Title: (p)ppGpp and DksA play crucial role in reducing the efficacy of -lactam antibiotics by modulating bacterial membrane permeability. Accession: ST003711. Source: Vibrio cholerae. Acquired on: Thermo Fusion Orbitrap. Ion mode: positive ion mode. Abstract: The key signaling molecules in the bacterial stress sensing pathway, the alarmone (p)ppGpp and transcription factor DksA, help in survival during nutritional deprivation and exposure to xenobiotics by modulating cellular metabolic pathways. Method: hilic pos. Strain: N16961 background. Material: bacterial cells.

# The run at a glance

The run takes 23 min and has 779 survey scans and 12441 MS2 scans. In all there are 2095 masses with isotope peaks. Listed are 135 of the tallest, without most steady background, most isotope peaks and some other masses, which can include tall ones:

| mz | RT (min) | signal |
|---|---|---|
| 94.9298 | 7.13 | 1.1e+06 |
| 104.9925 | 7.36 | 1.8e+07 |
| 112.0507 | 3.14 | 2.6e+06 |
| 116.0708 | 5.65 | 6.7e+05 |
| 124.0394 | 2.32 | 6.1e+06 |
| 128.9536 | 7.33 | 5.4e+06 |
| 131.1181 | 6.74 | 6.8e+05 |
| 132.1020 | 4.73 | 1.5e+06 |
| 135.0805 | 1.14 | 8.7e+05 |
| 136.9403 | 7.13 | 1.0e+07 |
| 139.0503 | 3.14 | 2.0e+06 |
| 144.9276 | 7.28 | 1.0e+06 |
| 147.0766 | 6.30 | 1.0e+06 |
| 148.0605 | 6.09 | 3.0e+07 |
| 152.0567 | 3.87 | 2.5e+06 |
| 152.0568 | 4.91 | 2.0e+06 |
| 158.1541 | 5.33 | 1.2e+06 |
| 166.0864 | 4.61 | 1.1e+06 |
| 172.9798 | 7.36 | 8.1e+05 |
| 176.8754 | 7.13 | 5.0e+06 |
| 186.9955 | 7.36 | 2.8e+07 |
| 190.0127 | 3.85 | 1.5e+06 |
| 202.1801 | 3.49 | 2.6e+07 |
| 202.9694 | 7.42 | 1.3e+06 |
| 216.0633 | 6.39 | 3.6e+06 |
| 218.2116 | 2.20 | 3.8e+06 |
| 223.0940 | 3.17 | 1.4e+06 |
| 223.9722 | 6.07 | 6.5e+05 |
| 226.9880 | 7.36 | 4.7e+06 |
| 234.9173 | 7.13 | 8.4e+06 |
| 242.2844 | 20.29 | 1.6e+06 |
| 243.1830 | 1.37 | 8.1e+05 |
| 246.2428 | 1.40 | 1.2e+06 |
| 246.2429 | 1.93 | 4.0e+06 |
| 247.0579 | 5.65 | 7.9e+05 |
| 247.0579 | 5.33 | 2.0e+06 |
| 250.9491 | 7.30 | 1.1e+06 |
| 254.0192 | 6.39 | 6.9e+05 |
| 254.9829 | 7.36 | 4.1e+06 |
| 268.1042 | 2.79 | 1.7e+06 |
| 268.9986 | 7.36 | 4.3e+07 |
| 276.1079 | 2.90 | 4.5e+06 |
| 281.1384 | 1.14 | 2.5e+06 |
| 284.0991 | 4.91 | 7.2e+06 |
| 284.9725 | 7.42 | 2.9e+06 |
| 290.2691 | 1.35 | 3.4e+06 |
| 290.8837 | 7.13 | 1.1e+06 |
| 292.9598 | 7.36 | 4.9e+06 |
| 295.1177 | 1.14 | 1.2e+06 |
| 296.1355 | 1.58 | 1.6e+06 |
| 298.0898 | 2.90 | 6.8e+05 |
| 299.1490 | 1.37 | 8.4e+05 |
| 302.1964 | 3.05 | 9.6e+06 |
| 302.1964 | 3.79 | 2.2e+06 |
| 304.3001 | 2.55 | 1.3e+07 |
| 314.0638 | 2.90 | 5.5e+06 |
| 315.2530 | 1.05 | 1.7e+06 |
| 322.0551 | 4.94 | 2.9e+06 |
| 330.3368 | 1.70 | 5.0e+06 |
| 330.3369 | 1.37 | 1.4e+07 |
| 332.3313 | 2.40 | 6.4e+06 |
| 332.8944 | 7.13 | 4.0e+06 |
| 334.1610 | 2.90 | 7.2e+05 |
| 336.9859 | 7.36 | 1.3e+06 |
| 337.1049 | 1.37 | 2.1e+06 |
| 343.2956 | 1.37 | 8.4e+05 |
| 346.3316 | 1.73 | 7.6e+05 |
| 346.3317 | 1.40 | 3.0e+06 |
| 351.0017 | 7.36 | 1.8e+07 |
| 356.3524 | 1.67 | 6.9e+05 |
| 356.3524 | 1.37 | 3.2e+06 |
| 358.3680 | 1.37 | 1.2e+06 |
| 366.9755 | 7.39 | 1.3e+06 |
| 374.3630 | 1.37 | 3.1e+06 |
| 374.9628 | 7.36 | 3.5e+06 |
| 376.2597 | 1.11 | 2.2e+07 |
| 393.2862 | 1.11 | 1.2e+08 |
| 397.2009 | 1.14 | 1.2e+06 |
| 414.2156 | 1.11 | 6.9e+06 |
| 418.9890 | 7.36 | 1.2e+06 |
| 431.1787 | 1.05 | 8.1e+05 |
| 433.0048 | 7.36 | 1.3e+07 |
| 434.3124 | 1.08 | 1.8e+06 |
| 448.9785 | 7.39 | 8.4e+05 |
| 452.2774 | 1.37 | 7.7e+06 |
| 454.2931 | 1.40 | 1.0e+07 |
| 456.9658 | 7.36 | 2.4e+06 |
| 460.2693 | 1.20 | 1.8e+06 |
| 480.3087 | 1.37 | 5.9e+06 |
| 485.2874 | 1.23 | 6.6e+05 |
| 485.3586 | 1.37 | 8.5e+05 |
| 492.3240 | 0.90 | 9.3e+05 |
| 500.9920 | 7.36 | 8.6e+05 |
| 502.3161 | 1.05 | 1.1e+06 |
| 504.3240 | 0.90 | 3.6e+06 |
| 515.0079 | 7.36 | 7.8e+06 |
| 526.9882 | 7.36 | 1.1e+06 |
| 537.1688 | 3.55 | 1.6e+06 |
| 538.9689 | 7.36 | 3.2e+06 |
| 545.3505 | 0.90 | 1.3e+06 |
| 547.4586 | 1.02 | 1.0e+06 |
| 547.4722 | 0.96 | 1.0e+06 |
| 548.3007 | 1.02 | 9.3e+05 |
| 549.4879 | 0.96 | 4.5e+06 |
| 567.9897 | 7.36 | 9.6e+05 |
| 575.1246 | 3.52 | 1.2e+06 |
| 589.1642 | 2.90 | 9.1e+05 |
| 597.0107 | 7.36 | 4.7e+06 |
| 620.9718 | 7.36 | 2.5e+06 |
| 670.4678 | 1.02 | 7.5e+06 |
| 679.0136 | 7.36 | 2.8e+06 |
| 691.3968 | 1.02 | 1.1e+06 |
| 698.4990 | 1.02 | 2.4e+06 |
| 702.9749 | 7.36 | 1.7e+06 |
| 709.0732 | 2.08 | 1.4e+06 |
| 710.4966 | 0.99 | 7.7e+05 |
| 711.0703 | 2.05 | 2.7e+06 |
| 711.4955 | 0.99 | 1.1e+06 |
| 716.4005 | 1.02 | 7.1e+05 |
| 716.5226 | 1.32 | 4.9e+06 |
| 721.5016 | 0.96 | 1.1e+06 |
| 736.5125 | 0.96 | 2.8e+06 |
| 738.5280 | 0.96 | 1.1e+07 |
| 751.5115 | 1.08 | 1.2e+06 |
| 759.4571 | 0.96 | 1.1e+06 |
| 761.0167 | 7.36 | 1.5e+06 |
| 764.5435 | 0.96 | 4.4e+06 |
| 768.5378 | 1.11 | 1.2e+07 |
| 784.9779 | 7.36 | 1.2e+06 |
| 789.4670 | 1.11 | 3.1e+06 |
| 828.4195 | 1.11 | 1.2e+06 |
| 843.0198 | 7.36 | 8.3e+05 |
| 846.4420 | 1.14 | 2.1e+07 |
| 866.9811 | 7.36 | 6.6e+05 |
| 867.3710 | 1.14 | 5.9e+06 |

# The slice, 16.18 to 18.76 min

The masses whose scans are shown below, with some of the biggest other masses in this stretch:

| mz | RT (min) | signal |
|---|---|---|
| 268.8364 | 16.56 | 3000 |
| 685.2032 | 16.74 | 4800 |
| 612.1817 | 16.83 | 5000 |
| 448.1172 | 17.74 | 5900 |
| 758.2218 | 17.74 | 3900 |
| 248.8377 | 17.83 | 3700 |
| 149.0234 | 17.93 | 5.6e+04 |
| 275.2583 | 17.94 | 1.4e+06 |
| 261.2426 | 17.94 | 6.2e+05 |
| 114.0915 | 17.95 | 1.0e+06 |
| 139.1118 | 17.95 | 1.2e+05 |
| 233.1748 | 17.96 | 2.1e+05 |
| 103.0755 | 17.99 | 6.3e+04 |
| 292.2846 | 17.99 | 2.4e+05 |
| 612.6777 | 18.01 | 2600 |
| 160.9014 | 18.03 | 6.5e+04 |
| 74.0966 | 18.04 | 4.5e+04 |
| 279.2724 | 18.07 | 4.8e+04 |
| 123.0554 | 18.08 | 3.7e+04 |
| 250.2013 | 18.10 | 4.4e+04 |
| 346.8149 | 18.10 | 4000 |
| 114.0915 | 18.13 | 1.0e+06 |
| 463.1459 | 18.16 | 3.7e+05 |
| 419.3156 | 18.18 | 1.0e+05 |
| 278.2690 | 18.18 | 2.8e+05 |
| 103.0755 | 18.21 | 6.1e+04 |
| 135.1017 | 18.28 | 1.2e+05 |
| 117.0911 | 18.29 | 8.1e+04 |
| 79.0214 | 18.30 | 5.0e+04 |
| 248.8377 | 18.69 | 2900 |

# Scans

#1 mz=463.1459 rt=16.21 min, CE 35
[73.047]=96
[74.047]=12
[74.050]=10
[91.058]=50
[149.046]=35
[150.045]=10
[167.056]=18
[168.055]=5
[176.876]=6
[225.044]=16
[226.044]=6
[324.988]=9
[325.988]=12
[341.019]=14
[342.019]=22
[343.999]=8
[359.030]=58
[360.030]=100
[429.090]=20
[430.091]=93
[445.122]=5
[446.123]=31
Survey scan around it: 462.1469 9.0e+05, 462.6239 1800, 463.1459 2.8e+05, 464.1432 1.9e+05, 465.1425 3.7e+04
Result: Reads as siloxane background ion.

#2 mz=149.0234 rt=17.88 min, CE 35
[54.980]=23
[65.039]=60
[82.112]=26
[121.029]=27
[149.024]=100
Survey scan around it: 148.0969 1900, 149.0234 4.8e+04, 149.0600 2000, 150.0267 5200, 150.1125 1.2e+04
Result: Composition C8H5O3+; not identified further.
Annotated peaks:
- m/z 65.039 C5H5+ (loss of C3O3)
- m/z 121.029 C7H5O2+ (loss of CO)
- m/z 149.024 precursor

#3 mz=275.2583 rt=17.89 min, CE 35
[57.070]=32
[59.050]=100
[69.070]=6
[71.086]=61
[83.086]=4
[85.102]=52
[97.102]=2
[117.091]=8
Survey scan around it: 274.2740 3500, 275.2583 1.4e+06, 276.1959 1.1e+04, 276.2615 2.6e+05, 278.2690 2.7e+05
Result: C16H35O3+; most likely C16H34O3 as [M+H]+. No structure assigned.
Annotated peaks:
- m/z 57.070 C4H9+
- m/z 59.050 C3H7O+
- m/z 69.070 C5H9+
- m/z 71.086 C5H11+
- m/z 83.086 C6H11+
- m/z 85.102 C6H13+
- m/z 117.091 C6H13O2+
Ranked candidates for C16H34O3 [M+H]+:
- 11% 1-(1-decoxypropan-2-yloxy)propan-2-ol, CCCCCCCCCCOCC(C)OCC(C)O
- 8% CC(C)CCCC(C)CCOCC(C)OCC(C)O (in silico)
- 81% other

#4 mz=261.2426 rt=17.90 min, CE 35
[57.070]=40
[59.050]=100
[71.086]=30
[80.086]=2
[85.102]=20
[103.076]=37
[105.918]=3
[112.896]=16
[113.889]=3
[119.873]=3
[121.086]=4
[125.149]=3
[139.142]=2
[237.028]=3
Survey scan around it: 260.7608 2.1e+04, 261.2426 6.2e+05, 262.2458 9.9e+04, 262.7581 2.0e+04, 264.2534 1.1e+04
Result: C15H33O3+; most likely C15H32O3 as [M+H]+. No structure assigned. Class: Organooxygen compounds.
Annotated peaks:
- m/z 57.070 C4H9+
- m/z 59.050 C3H7O+
- m/z 71.086 C5H11+
- m/z 85.102 C6H13+
- m/z 103.076 C5H11O2+
Ranked candidates for C15H32O3 [M+H]+:
- 45% 1-[2-(2-methoxyethoxy)ethoxy]decane, CCCCCCCCCCOCCOCCOC
- 55% other

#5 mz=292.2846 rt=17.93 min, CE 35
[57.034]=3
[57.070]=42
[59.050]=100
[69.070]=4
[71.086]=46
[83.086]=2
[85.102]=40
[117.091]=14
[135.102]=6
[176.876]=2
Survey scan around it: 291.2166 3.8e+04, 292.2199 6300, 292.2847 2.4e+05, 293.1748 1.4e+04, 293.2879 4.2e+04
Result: C16H38NO3+; most likely C16H34O3 as [M+NH4]+. No structure assigned.
Annotated peaks:
- m/z 57.070 C4H9+
- m/z 59.050 C3H7O+
- m/z 71.086 C5H11+
- m/z 85.102 C6H13+
- m/z 117.091 C6H13O2+
- m/z 135.102 C6H15O3+

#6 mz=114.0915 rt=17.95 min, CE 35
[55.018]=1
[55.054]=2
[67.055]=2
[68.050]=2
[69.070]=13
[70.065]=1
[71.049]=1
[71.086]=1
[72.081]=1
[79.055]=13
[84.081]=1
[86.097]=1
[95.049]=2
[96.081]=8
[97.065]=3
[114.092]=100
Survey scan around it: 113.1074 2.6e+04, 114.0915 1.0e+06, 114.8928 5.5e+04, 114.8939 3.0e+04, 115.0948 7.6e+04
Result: Composition C6H12NO+; not identified further.
Annotated peaks:
- m/z 55.018 C3H3O+ (loss of C3H9N)
- m/z 55.054 C4H7+ (loss of C2H5NO)
- m/z 67.055 C5H7+ (loss of CH5NO)
- m/z 68.050 C4H6N+ (loss of C2H6O)
- m/z 69.070 C5H9+ (loss of CH3NO)
- m/z 70.065 C4H8N+ (loss of C2H4O)
- m/z 71.049 C4H7O+ (loss of C2H5N)
- m/z 71.086 C5H11+ (loss of HNCO)
- m/z 72.081 C4H10N+ (loss of C2H2O)
- m/z 79.055 C6H7+ (loss of H2O + NH3)
- m/z 84.081 C5H10N+ (loss of CH2O)
- m/z 86.097 C5H12N+ (loss of CO)
- m/z 96.081 C6H10N+ (loss of H2O)
- m/z 97.065 C6H9O+ (loss of NH3)
- m/z 114.092 precursor

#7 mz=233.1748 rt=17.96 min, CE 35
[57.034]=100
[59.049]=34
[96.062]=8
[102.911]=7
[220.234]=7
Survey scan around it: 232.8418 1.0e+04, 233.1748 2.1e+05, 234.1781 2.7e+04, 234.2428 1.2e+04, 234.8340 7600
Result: Composition C12H25O4+; not identified further.
Annotated peaks:
- m/z 57.034 C3H5O+
- m/z 59.049 C3H7O+
Ranked candidates:
- 5% CC=COCC(C)OCC(C)OCC(C)O as [M+H]+
- 5% Tetrapropylene glycol, CC(O)COC(C)COC(C)COC(C)CO as [M+H-H2O]+
- 4% CC=COC(C)COCC(C)OCC(C)O as [M+H]+ (in silico)
- 4% 3-[3-(3-prop-2-enoxypropoxy)propoxy]propan-1-ol, C=CCOCCCOCCCOCCCO as [M+H]+
- 82% other

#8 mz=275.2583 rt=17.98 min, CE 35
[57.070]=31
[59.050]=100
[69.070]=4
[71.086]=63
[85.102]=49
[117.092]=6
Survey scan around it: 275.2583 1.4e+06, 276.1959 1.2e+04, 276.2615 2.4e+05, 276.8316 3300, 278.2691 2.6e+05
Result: C16H35O3+; most likely C16H34O3 as [M+H]+. No structure assigned.
Annotated peaks:
- m/z 57.070 C4H9+
- m/z 59.050 C3H7O+
- m/z 69.070 C5H9+
- m/z 71.086 C5H11+
- m/z 85.102 C6H13+
- m/z 117.092 C6H13O2+
Ranked candidates for C16H34O3 [M+H]+:
- 11% 1-(1-decoxypropan-2-yloxy)propan-2-ol, CCCCCCCCCCOCC(C)OCC(C)O
- 8% CC(C)CCCC(C)CCOCC(C)OCC(C)O (in silico)
- 81% other

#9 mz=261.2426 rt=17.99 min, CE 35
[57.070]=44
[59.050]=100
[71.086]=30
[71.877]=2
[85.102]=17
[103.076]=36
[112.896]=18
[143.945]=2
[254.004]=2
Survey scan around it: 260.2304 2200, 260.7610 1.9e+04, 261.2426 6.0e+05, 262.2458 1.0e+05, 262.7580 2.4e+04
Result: C15H33O3+; most likely C15H32O3 as [M+H]+. No structure assigned. Class: Organooxygen compounds.
Annotated peaks:
- m/z 57.070 C4H9+
- m/z 59.050 C3H7O+
- m/z 71.086 C5H11+
- m/z 85.102 C6H13+
- m/z 103.076 C5H11O2+
Ranked candidates for C15H32O3 [M+H]+:
- 45% 1-[2-(2-methoxyethoxy)ethoxy]decane, CCCCCCCCCCOCCOCCOC
- 55% other

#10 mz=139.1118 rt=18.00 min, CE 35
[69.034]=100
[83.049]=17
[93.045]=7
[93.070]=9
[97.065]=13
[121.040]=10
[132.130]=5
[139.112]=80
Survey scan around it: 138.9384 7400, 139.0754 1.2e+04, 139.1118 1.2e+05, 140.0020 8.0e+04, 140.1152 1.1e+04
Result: Composition C9H15O+; not identified further.
Annotated peaks:
- m/z 69.034 C4H5O+ (loss of C5H10)
- m/z 83.049 C5H7O+ (loss of C4H8)
- m/z 93.070 C7H9+ (loss of C2H6O)
- m/z 97.065 C6H9O+ (loss of C3H6)
- m/z 139.112 precursor

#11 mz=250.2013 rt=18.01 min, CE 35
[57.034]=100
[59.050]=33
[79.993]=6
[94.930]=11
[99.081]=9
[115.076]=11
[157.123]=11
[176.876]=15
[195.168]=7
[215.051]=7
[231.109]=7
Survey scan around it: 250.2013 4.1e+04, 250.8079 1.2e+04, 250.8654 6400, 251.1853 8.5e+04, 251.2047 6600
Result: Ion formula probably C12H28NO4+.
Annotated peaks:
- m/z 57.034 C3H5O+
- m/z 59.050 C3H7O+
- m/z 99.081 C6H11O+
- m/z 115.076 C6H11O2+
- m/z 157.123 C9H17O2+
Ranked candidates for C12H24O4 [M+NH4]+:
- 31% C=CCOCC(C)OCC(C)OCC(C)O
- 5% 2-[2-(2-prop-2-enoxypropoxy)propoxy]propan-1-ol, C=CCOC(C)COC(C)COC(C)CO
- 64% other

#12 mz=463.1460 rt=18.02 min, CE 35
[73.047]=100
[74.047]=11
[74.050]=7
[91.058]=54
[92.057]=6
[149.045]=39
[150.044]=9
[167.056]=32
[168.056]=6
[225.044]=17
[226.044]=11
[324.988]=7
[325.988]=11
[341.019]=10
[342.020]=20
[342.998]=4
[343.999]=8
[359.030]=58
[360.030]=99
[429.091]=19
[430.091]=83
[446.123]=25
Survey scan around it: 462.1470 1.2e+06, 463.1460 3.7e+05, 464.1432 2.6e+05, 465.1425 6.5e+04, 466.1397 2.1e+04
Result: Reads as siloxane background ion.

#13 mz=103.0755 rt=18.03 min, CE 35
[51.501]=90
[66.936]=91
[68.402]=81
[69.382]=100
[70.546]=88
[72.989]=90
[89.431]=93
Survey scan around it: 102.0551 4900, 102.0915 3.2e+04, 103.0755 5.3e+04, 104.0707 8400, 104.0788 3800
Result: Composition C5H11O2+; not identified further. This scan alone may not settle the call. Some main peaks are unassigned, so the spectrum may be mixed.

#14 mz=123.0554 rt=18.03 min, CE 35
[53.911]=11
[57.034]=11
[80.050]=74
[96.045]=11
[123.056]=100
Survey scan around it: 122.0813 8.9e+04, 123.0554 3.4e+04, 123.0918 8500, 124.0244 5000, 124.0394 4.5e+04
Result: C6H7N2O+; most likely C6H6N2O as [M+H]+. No structure assigned.
Annotated peaks:
- m/z 57.034 C3H5O+ (loss of C3H2N2)
- m/z 80.050 C5H6N+ (loss of HNCO)
- m/z 96.045 C5H6NO+ (loss of HCN)
- m/z 123.056 precursor

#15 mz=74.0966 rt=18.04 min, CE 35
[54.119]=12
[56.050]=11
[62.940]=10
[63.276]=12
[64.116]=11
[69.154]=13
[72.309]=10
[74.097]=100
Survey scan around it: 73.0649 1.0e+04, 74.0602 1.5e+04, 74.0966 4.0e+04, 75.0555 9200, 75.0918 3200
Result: Composition C4H12N+; not identified further. This scan alone may not settle the call.

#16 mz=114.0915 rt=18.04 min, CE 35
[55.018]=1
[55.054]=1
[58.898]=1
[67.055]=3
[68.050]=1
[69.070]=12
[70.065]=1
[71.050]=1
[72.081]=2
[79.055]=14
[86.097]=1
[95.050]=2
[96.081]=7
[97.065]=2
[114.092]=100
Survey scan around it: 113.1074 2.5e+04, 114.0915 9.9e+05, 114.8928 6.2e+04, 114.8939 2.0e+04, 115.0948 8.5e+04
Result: Composition C6H12NO+; not identified further.
Annotated peaks:
- m/z 55.018 C3H3O+ (loss of C3H9N)
- m/z 55.054 C4H7+ (loss of C2H5NO)
- m/z 67.055 C5H7+ (loss of CH5NO)
- m/z 68.050 C4H6N+ (loss of C2H6O)
- m/z 69.070 C5H9+ (loss of CH3NO)
- m/z 70.065 C4H8N+ (loss of C2H4O)
- m/z 72.081 C4H10N+ (loss of C2H2O)
- m/z 79.055 C6H7+ (loss of H2O + NH3)
- m/z 86.097 C5H12N+ (loss of CO)
- m/z 96.081 C6H10N+ (loss of H2O)
- m/z 97.065 C6H9O+ (loss of NH3)
- m/z 114.092 precursor

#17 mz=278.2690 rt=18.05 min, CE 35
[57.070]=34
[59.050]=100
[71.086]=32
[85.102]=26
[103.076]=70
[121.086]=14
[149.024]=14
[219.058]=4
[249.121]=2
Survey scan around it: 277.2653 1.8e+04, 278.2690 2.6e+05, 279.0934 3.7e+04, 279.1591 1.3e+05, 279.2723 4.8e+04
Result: Tentatively 1-[2-(2-methoxyethoxy)ethoxy]decane, CCCCCCCCCCOCCOCCOC or a related isomer (C15H32O3, [M+NH4]+).
Annotated peaks:
- m/z 57.070 C4H9+
- m/z 59.050 C3H7O+
- m/z 71.086 C5H11+
- m/z 85.102 C6H13+
- m/z 103.076 C5H11O2+
- m/z 121.086 C5H13O3+

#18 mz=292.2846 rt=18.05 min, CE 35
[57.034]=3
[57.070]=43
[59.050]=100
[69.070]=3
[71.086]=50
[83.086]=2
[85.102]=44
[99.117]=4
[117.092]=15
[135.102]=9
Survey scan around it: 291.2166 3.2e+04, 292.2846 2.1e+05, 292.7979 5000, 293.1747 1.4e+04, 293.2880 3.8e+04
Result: C16H38NO3+; most likely C16H34O3 as [M+NH4]+. No structure assigned.
Annotated peaks:
- m/z 57.070 C4H9+
- m/z 59.050 C3H7O+
- m/z 71.086 C5H11+
- m/z 85.102 C6H13+
- m/z 117.092 C6H13O2+
- m/z 135.102 C6H15O3+

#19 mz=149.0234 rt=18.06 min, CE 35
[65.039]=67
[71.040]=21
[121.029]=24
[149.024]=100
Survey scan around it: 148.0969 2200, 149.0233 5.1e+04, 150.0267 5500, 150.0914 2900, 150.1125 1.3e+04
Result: Composition C8H5O3+; not identified further.
Annotated peaks:
- m/z 65.039 C5H5+ (loss of C3O3)
- m/z 121.029 C7H5O2+ (loss of CO)
- m/z 149.024 precursor

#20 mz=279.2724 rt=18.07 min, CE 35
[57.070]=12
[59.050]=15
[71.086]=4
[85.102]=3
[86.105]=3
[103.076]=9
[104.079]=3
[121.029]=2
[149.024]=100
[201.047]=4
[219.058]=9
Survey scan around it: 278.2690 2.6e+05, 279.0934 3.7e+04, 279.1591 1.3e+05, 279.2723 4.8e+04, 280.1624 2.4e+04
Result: Composition C15H36NO3+; not identified further. What was isolated is the M+1 isotope of that ion. The spectrum may be mixed.

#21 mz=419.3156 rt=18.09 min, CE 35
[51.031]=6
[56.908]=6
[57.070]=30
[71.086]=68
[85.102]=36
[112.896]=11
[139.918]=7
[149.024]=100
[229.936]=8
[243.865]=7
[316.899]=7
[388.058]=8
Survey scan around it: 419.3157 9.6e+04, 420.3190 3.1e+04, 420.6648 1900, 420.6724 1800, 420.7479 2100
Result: Candidate ion formulas, none certain: C26H43O4+ 0.83. If right, neutral C26H42O4, [M+H]+. Under C26H43O4+: assigned product ions: 149.024 C8H5O3+, 85.102 C6H13+, 71.086 C5H11+, 57.070 C4H9+.

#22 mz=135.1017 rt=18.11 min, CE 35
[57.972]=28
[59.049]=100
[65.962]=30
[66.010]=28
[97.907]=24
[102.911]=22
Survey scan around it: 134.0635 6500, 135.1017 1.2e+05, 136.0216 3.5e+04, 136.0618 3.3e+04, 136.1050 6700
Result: C6H15O3+; most likely C6H14O3 as [M+H]+. No structure assigned.

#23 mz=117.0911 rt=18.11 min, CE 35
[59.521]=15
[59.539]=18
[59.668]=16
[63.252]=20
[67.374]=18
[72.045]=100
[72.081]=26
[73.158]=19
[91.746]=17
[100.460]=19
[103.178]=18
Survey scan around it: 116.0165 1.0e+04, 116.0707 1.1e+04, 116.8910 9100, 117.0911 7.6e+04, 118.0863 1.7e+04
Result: C6H13O2+; most likely C6H12O2 as [M+H]+. No structure assigned. Some main peaks are unassigned, so the spectrum may be mixed.

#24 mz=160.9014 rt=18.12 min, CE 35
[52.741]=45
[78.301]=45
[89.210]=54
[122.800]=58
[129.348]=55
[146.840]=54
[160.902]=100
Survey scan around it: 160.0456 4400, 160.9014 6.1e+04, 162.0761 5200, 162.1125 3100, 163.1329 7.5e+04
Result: Reads as inorganic or metal-containing ion. This scan alone may not settle the call.

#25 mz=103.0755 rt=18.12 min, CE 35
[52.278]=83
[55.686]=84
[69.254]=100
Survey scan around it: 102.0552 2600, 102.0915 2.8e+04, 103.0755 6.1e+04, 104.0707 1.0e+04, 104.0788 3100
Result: Composition C5H11O2+; not identified further. This scan alone may not settle the call. Some main peaks are unassigned, so the spectrum may be mixed.

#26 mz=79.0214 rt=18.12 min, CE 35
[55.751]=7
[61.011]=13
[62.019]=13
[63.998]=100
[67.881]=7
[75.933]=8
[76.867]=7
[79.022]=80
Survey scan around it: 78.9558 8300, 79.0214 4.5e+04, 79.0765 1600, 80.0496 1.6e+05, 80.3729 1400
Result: Tentatively Dimethyl sulfoxide, C[S+](C)[O-] (C2H6OS, [M+H]+).
Annotated peaks:
- m/z 61.011 C2H5S+ (loss of H2O)
- m/z 79.022 precursor
Ranked candidates for C2H6OS [M+H]+:
- 69% Dimethyl sulfoxide, C[S+](C)[O-]
- 31% other

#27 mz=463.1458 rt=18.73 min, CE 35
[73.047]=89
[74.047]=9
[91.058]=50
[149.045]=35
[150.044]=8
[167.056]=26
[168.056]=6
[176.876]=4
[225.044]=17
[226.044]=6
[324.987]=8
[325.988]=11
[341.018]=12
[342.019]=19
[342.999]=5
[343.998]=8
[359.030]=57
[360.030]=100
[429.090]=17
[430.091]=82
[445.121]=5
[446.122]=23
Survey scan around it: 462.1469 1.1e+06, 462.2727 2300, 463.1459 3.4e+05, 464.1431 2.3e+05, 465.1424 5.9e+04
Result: Reads as siloxane background ion.

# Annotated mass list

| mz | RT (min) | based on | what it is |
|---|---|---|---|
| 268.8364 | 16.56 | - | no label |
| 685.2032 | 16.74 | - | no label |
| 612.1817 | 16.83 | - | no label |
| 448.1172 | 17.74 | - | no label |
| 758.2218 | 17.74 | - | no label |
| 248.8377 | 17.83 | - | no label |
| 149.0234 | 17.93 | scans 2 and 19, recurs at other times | C8H5O3+ (perhaps background, or a peak's tail) |
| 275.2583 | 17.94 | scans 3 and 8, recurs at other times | probably C16H34O3 [M+H]+ (perhaps background, or a peak's tail) |
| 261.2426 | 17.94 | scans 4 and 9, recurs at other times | probably C15H32O3 [M+H]+ (perhaps background, or a peak's tail) |
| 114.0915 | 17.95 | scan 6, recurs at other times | C6H12NO+ (perhaps background, or a peak's tail) |
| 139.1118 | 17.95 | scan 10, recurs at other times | C9H15O+ (perhaps background, or a peak's tail) |
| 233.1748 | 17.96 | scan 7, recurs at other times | C12H25O4+ (perhaps background, or a peak's tail) |
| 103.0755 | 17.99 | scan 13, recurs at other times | probably C5H11O2+ (the spectrum may be mixed) (perhaps background, or a peak's tail) |
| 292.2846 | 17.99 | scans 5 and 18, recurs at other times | probably C16H34O3 [M+NH4]+ (perhaps background, or a peak's tail) |
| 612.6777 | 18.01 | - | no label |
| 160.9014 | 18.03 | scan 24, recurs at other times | probably an inorganic or metal-containing ion (perhaps background, or a peak's tail) |
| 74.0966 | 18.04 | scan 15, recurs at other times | probably C4H12N+ (perhaps background, or a peak's tail) |
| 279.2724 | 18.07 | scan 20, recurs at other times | perhaps an isotope peak of C15H36NO3+ (perhaps background, or a peak's tail) |
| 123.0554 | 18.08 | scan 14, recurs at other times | probably C6H6N2O [M+H]+ (perhaps background, or a peak's tail) |
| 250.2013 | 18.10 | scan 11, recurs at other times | tentatively C12H28NO4+ (perhaps background, or a peak's tail) |
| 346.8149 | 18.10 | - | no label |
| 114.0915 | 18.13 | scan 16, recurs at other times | C6H12NO+ (perhaps background, or a peak's tail) |
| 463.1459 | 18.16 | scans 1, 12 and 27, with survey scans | probably an isotope peak of 462.1469 |
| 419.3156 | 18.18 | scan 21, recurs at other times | no label (perhaps background, or a peak's tail) |
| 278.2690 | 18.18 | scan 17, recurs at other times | tentatively 1-[2-(2-methoxyethoxy)ethoxy]decane or an isomer, C15H32O3 [M+NH4]+, usually a lab contaminant (perhaps background, or a peak's tail) |
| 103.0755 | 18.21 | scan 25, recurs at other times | probably C5H11O2+ (the spectrum may be mixed) (perhaps background, or a peak's tail) |
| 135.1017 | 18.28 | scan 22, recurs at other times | probably C6H14O3 [M+H]+ (perhaps background, or a peak's tail) |
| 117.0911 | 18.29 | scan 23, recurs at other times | probably C6H12O2 [M+H]+ (the spectrum may be mixed) (perhaps background, or a peak's tail) |
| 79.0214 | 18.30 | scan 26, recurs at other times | tentatively Dimethyl sulfoxide, C2H6OS [M+H]+, usually a lab contaminant (perhaps background, or a peak's tail) |
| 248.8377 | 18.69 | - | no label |